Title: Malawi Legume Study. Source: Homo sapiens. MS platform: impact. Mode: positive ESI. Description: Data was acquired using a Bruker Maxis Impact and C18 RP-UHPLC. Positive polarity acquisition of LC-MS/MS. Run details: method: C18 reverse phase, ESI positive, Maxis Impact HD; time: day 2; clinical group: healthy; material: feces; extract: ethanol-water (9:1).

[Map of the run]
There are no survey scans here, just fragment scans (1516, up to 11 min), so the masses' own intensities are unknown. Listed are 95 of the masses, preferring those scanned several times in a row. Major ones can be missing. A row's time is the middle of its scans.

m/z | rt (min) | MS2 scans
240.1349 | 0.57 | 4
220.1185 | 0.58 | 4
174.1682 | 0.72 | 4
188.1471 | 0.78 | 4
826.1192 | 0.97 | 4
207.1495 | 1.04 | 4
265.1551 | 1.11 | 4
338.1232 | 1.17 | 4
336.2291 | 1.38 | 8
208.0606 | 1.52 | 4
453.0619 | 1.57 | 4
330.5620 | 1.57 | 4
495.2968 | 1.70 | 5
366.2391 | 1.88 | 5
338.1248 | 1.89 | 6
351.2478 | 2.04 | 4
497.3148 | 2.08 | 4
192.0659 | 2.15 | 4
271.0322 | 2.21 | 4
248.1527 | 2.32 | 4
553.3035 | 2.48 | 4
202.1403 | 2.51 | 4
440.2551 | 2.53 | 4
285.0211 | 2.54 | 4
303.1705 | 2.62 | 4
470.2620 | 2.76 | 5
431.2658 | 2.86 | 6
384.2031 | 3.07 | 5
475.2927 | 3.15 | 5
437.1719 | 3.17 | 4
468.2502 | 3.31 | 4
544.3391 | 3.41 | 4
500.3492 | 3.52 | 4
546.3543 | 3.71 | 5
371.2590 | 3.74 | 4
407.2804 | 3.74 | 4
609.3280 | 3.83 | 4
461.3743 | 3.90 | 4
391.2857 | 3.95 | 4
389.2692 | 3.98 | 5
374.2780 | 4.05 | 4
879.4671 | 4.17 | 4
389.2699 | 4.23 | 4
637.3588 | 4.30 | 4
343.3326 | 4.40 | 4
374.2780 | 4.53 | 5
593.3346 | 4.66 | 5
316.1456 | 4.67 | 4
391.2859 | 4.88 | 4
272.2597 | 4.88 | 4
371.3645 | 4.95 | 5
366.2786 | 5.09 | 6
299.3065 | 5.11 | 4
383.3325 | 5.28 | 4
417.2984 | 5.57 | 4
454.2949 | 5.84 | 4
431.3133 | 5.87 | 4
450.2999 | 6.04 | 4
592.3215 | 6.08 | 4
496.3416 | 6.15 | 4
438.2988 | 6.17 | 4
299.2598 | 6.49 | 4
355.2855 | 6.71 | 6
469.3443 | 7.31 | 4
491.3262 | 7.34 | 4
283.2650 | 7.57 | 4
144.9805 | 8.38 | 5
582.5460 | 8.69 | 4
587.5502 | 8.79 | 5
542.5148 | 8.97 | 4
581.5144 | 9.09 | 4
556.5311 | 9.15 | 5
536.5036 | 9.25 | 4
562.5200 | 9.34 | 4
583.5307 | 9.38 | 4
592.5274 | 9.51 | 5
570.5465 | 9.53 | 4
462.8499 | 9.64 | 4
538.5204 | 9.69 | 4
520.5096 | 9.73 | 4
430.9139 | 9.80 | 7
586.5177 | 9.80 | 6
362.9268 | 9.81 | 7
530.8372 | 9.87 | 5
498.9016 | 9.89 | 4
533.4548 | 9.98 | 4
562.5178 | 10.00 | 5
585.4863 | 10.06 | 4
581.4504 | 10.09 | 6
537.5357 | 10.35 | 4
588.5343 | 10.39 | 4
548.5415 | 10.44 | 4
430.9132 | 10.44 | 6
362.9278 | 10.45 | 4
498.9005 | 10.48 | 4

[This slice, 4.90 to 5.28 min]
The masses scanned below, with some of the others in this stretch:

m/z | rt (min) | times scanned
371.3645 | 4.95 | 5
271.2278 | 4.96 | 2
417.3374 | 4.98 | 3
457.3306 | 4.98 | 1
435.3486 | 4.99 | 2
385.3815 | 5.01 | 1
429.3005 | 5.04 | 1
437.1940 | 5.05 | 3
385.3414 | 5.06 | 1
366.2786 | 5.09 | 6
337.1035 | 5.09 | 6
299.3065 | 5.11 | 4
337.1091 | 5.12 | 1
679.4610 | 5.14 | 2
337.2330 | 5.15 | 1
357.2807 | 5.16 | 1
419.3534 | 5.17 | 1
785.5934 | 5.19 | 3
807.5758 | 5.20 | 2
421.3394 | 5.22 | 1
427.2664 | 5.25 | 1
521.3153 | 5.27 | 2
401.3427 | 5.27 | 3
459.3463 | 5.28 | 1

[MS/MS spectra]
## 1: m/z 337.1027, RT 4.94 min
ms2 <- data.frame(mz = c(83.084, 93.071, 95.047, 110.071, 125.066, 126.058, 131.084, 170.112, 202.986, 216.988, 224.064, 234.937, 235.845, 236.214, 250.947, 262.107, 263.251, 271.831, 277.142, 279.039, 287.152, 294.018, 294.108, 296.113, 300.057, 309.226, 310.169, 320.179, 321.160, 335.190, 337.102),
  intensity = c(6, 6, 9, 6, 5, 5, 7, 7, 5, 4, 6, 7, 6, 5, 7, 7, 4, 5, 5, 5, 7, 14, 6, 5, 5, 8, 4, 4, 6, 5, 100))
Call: Tentative composition C18H18NaO5+. Another ion of the same compound would help confirm this.

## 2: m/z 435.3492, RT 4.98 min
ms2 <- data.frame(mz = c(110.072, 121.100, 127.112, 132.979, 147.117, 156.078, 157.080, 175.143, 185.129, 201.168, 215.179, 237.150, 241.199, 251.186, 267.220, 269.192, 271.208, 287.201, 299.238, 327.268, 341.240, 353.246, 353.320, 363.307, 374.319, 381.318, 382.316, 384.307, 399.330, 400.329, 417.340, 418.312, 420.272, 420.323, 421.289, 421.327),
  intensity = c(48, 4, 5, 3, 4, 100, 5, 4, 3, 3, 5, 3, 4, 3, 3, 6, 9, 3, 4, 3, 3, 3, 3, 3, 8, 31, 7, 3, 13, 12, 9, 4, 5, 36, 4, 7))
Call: Likely formula C27H46O4 ([M+H]+, ion C27H47O4+). (p = 0.76). Class: Steroids and steroid derivatives.
Peak assignments:
  121.100 C9H13+
  127.112 C8H15O+
  147.117 C11H15+
  215.179 C16H23+
  381.318 C27H41O+ loss of 3 H2O
  399.330 C27H43O2+ loss of 2 H2O
  417.340 C27H45O3+ loss of H2O

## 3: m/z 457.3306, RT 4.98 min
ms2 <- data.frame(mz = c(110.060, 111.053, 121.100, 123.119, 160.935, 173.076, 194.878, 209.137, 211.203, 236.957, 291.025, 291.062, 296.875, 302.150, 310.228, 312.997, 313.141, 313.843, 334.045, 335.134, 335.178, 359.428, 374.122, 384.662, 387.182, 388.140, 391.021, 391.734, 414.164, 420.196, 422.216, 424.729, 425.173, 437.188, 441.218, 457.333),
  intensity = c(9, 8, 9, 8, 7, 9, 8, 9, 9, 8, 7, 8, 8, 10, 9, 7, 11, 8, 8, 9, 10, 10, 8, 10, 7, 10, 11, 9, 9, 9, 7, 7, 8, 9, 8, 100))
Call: Appears at about the same time as scan 2, and together they fit one molecule, C27H46O4, as [M+H]+ there and [M+Na]+ here. So this ion is probably C27H46NaO4+.

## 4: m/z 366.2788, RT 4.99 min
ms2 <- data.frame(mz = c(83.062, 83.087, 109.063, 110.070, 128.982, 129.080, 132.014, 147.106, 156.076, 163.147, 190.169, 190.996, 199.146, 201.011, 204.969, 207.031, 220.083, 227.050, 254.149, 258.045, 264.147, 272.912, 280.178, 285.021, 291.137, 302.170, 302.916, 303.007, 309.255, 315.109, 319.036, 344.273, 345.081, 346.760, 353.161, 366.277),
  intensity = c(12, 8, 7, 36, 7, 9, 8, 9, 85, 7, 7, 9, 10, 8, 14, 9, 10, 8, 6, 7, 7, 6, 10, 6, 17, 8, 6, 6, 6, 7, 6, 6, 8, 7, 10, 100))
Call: [M+H]+ of C20H35N3O3; a weak lead is C14:0 N-Acyl Histidine, CCCCCCCCCCCCCC(=O)NC(Cc1cnc[nH]1)C(=O)O or something close to it. (p = 0.57).
Peak assignments:
  83.062 C4H7N2+
  83.087 C6H11+
  110.070 C5H8N3+
  156.076 C6H10N3O2+
  163.147 C12H19+
  199.146 C10H19N2O2+
  254.149 C12H20N3O3+
  309.255 C18H33N2O2+ loss of C2H3NO
  366.277 precursor
Ranked candidates for C20H35N3O3 [M+H]+:
  44% C14:0 N-Acyl Histidine, CCCCCCCCCCCCCC(=O)NC(Cc1cnc[nH]1)C(=O)O
  56% none of these

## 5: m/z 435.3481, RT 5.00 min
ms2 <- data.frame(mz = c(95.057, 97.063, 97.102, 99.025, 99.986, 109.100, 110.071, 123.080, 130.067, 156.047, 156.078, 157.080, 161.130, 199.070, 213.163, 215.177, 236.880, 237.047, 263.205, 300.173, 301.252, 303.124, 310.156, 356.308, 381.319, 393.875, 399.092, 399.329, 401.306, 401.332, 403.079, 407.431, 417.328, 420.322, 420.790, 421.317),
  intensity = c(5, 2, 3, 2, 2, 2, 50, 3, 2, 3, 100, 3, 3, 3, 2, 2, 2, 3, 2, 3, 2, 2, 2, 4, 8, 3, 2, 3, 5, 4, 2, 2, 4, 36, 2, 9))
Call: The ion is C27H47O4+. This scan alone may not settle the call. (p = 0.91).
Peak assignments:
  381.319 C27H41O+ loss of 3 H2O
  401.306 C26H41O3+

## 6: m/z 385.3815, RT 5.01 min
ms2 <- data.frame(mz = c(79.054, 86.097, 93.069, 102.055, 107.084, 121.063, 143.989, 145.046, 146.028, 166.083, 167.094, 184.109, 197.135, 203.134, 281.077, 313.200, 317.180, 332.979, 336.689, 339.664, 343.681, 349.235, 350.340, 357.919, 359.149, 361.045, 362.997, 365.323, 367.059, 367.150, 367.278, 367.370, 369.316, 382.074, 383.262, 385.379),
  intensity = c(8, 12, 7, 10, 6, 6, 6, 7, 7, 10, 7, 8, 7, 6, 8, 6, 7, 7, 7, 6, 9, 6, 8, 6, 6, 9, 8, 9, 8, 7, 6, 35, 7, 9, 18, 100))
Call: Tentative composition C23H49N2O2+. This scan alone may not settle the call.

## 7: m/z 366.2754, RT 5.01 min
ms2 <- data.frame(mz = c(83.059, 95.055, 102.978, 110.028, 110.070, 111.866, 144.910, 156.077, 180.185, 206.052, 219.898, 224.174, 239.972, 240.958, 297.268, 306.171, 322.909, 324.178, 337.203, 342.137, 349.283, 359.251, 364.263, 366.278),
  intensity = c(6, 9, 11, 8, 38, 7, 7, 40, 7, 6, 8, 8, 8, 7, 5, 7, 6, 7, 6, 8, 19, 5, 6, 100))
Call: Likely formula C20H35N3O3 ([M+H]+, ion C20H36N3O3+).

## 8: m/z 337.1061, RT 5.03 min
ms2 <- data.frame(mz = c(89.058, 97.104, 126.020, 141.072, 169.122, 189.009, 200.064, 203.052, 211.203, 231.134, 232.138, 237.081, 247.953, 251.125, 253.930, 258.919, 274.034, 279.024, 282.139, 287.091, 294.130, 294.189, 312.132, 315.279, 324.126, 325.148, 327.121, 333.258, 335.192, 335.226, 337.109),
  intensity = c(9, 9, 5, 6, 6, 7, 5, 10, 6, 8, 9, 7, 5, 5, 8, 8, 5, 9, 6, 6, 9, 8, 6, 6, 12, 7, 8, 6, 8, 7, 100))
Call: Tentative composition C20H17O5+. This scan alone may not settle the call.

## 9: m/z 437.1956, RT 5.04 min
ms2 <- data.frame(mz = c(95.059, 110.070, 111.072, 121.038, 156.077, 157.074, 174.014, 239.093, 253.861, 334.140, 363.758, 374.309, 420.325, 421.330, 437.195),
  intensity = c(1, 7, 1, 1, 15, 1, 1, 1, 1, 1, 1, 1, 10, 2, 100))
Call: Likely formula C24H30O6 ([M+Na]+, ion C24H30NaO6+). Another ion of the same compound would help confirm this. (p = 0.74)

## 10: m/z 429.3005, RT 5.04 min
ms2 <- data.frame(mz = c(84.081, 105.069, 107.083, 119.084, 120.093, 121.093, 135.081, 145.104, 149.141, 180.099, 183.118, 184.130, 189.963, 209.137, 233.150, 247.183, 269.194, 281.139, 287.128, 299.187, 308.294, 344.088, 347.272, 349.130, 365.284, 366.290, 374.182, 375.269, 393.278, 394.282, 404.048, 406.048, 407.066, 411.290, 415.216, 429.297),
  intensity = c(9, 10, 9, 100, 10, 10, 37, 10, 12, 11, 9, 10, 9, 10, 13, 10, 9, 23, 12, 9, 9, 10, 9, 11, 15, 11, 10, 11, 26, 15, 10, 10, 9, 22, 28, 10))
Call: Tentative composition C27H41O4+. (p = 0.89).
Peak assignments:
  105.069 C8H9+
  119.084 C9H11+
  135.081 C9H11O+
  183.118 C14H15+
  287.128 C17H19O4+
  347.272 C26H35+
  365.284 C26H37O+ loss of CH2O2 + H2O
  375.269 C27H35O+ loss of 3 H2O
  393.278 C27H37O2+ loss of 2 H2O
  411.290 C27H39O3+ loss of H2O
  429.297 precursor

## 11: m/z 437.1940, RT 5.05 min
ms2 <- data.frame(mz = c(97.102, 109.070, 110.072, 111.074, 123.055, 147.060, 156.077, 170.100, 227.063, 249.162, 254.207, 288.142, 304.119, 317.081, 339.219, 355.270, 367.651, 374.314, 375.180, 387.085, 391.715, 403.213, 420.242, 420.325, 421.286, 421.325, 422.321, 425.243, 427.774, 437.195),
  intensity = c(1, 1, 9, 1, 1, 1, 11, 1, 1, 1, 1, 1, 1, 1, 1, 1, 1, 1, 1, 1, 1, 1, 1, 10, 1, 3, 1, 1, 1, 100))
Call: Likely formula C24H30O6 ([M+Na]+, ion C24H30NaO6+). Another ion of the same compound would help confirm this. (p = 0.74).
Peak assignments:
  97.102 C7H13+
  437.195 precursor

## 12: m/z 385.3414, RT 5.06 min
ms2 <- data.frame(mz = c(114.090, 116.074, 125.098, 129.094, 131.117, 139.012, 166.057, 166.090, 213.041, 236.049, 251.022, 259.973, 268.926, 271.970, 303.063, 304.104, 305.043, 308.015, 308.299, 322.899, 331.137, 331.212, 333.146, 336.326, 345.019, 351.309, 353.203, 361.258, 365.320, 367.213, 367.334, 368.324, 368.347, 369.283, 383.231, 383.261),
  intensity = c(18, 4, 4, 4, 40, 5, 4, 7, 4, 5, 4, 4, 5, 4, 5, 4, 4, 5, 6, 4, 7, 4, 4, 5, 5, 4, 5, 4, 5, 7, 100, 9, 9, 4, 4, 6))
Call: Likely formula C22H44N2O3 ([M+H]+, ion C22H45N2O3+). (p = 0.74).
Peak assignments:
  114.090 C6H12NO+
  125.098 C8H13O+
  131.117 C6H15N2O+
  367.334 C22H43N2O2+ loss of H2O
Ranked candidates for C22H44N2O3 [M+H]+:
  11% CCCCCCCCCCCCCC(O)CC(=O)NCCCCNC(C)=O (in silico)
  89% none of these

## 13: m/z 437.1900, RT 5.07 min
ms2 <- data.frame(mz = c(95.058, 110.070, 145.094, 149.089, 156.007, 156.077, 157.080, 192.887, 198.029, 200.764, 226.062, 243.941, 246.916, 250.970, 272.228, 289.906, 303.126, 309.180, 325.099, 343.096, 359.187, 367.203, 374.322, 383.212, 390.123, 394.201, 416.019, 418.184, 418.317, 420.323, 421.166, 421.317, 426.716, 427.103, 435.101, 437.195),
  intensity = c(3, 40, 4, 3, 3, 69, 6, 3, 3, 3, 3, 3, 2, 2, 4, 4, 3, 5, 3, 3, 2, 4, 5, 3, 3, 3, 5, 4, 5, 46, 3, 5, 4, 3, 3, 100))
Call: Tentative composition C24H30NaO6+. Another ion of the same compound would help confirm this. (p = 0.58).
Peak assignments:
  303.126 C17H19O5+
  437.195 precursor

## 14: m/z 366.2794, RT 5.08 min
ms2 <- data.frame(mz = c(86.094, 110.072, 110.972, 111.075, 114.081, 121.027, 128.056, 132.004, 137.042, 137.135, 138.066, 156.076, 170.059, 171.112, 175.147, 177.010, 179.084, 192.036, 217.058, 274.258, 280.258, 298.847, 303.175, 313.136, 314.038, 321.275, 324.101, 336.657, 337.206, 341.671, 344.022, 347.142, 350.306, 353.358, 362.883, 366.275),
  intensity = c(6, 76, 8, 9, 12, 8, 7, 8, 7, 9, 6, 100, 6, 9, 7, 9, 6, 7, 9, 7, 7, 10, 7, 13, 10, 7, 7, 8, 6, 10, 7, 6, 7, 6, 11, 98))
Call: Tentative composition C20H36N3O3+. (p = 0.53). Class: Carboxylic acids and derivatives.
Peak assignments:
  110.072 C5H8N3+
  138.066 C6H8N3O+
  156.076 C6H10N3O2+
  170.059 C11H8NO+
  171.112 C8H15N2O2+
  179.084 C14H11+
  366.275 precursor
Ranked candidates for C20H35N3O3 [M+H]+:
  10% C14:0 N-Acyl Histidine, CCCCCCCCCCCCCC(=O)NC(Cc1cnc[nH]1)C(=O)O
  4% His-C14:0, CCCCCCCCCCCCCC(=O)NC(Cc1ncc[nH]1)C(=O)O
  86% none of these

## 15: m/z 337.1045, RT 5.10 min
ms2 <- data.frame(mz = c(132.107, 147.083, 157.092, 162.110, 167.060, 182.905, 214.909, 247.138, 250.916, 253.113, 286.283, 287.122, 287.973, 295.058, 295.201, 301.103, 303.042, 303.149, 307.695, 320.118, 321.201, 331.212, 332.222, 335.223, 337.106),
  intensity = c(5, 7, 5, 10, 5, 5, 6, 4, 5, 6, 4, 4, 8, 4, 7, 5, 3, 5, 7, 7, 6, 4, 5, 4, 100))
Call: Tentative composition C20H17O5+. This scan alone may not settle the call.

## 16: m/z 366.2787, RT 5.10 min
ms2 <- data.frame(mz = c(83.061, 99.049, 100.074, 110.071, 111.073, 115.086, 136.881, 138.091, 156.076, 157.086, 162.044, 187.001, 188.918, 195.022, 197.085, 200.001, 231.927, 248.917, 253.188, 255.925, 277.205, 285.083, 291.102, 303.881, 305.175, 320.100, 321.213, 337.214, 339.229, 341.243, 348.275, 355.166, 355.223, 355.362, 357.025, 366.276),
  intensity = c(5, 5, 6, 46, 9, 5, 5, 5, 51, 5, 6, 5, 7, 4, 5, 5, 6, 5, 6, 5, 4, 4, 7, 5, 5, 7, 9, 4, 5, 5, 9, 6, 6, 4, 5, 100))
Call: Tentative composition C20H36N3O3+. (p = 0.56). Class: Carboxylic acids and derivatives.
Peak assignments:
  83.061 C4H7N2+
  110.071 C5H8N3+
  115.086 C5H11N2O+
  138.091 C8H12NO+
  156.076 C6H10N3O2+
  157.086 C8H13O3+
  366.276 precursor
Ranked candidates for C20H35N3O3 [M+H]+:
  15% C14:0 N-Acyl Histidine, CCCCCCCCCCCCCC(=O)NC(Cc1cnc[nH]1)C(=O)O
  12% His-C14:0, CCCCCCCCCCCCCC(=O)NC(Cc1ncc[nH]1)C(=O)O
  73% none of these

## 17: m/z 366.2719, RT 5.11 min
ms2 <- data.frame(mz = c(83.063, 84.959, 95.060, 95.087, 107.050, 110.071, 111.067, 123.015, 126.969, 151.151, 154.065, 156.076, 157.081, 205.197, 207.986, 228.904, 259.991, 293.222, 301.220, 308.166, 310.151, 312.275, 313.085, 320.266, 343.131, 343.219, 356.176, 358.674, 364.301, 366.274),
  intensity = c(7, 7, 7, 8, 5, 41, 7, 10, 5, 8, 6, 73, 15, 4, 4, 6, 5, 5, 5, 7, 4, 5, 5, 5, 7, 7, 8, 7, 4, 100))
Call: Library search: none. No formula scored well. Fragments with one fitting formula: 95.087 C7H11+.

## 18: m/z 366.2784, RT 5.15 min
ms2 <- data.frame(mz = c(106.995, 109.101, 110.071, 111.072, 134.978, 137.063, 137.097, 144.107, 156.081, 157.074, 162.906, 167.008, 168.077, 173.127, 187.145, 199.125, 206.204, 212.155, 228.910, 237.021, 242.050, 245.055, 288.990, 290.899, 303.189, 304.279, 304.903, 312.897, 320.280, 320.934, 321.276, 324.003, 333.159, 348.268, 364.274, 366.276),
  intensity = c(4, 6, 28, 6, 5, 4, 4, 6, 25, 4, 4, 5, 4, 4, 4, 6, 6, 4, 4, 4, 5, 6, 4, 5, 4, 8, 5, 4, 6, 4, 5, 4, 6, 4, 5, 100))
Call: [M+H]+ of C20H35N3O3; a weak lead is C14:0 N-Acyl Histidine, CCCCCCCCCCCCCC(=O)NC(Cc1cnc[nH]1)C(=O)O or something close to it.

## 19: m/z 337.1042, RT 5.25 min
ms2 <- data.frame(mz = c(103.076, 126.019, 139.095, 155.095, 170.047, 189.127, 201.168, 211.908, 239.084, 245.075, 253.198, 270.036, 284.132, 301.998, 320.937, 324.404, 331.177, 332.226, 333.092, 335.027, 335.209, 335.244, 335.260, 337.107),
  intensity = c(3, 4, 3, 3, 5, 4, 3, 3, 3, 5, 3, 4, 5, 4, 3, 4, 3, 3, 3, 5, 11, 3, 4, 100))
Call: Tentative composition C20H17O5+. This scan alone may not settle the call.

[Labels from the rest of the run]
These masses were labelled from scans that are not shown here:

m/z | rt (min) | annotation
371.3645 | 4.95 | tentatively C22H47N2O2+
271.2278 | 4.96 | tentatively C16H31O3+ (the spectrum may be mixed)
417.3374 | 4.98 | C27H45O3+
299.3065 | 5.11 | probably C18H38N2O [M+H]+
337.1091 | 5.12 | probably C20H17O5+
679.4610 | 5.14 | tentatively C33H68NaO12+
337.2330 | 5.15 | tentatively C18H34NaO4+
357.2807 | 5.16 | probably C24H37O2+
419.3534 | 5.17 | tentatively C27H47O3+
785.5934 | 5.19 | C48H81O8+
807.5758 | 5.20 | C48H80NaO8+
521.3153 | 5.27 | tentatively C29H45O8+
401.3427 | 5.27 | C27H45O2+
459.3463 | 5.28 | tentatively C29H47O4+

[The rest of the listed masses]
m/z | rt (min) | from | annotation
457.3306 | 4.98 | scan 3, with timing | probably [M+Na]+ of the molecule that gives 435.3486 (C27H46O4)
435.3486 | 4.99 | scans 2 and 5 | probably C27H46O4 [M+H]+
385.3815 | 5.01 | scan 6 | tentatively C23H49N2O2+
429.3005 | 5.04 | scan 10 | tentatively C27H41O4+
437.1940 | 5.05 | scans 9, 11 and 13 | probably C24H30O6 [M+Na]+
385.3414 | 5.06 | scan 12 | probably C22H44N2O3 [M+H]+
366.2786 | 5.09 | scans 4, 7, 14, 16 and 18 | tentatively C14:0 N-Acyl Histidine or an isomer, C20H35N3O3 [M+H]+
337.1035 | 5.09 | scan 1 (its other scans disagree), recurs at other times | tentatively C18H18NaO5+ (perhaps background, or a peak's tail)
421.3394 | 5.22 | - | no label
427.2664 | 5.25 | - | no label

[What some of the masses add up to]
- At 4.99 min, 2 masses probably come from one molecule, C27H46O4: 435.3486 [M+H]+ and 457.3306 [M+Na]+.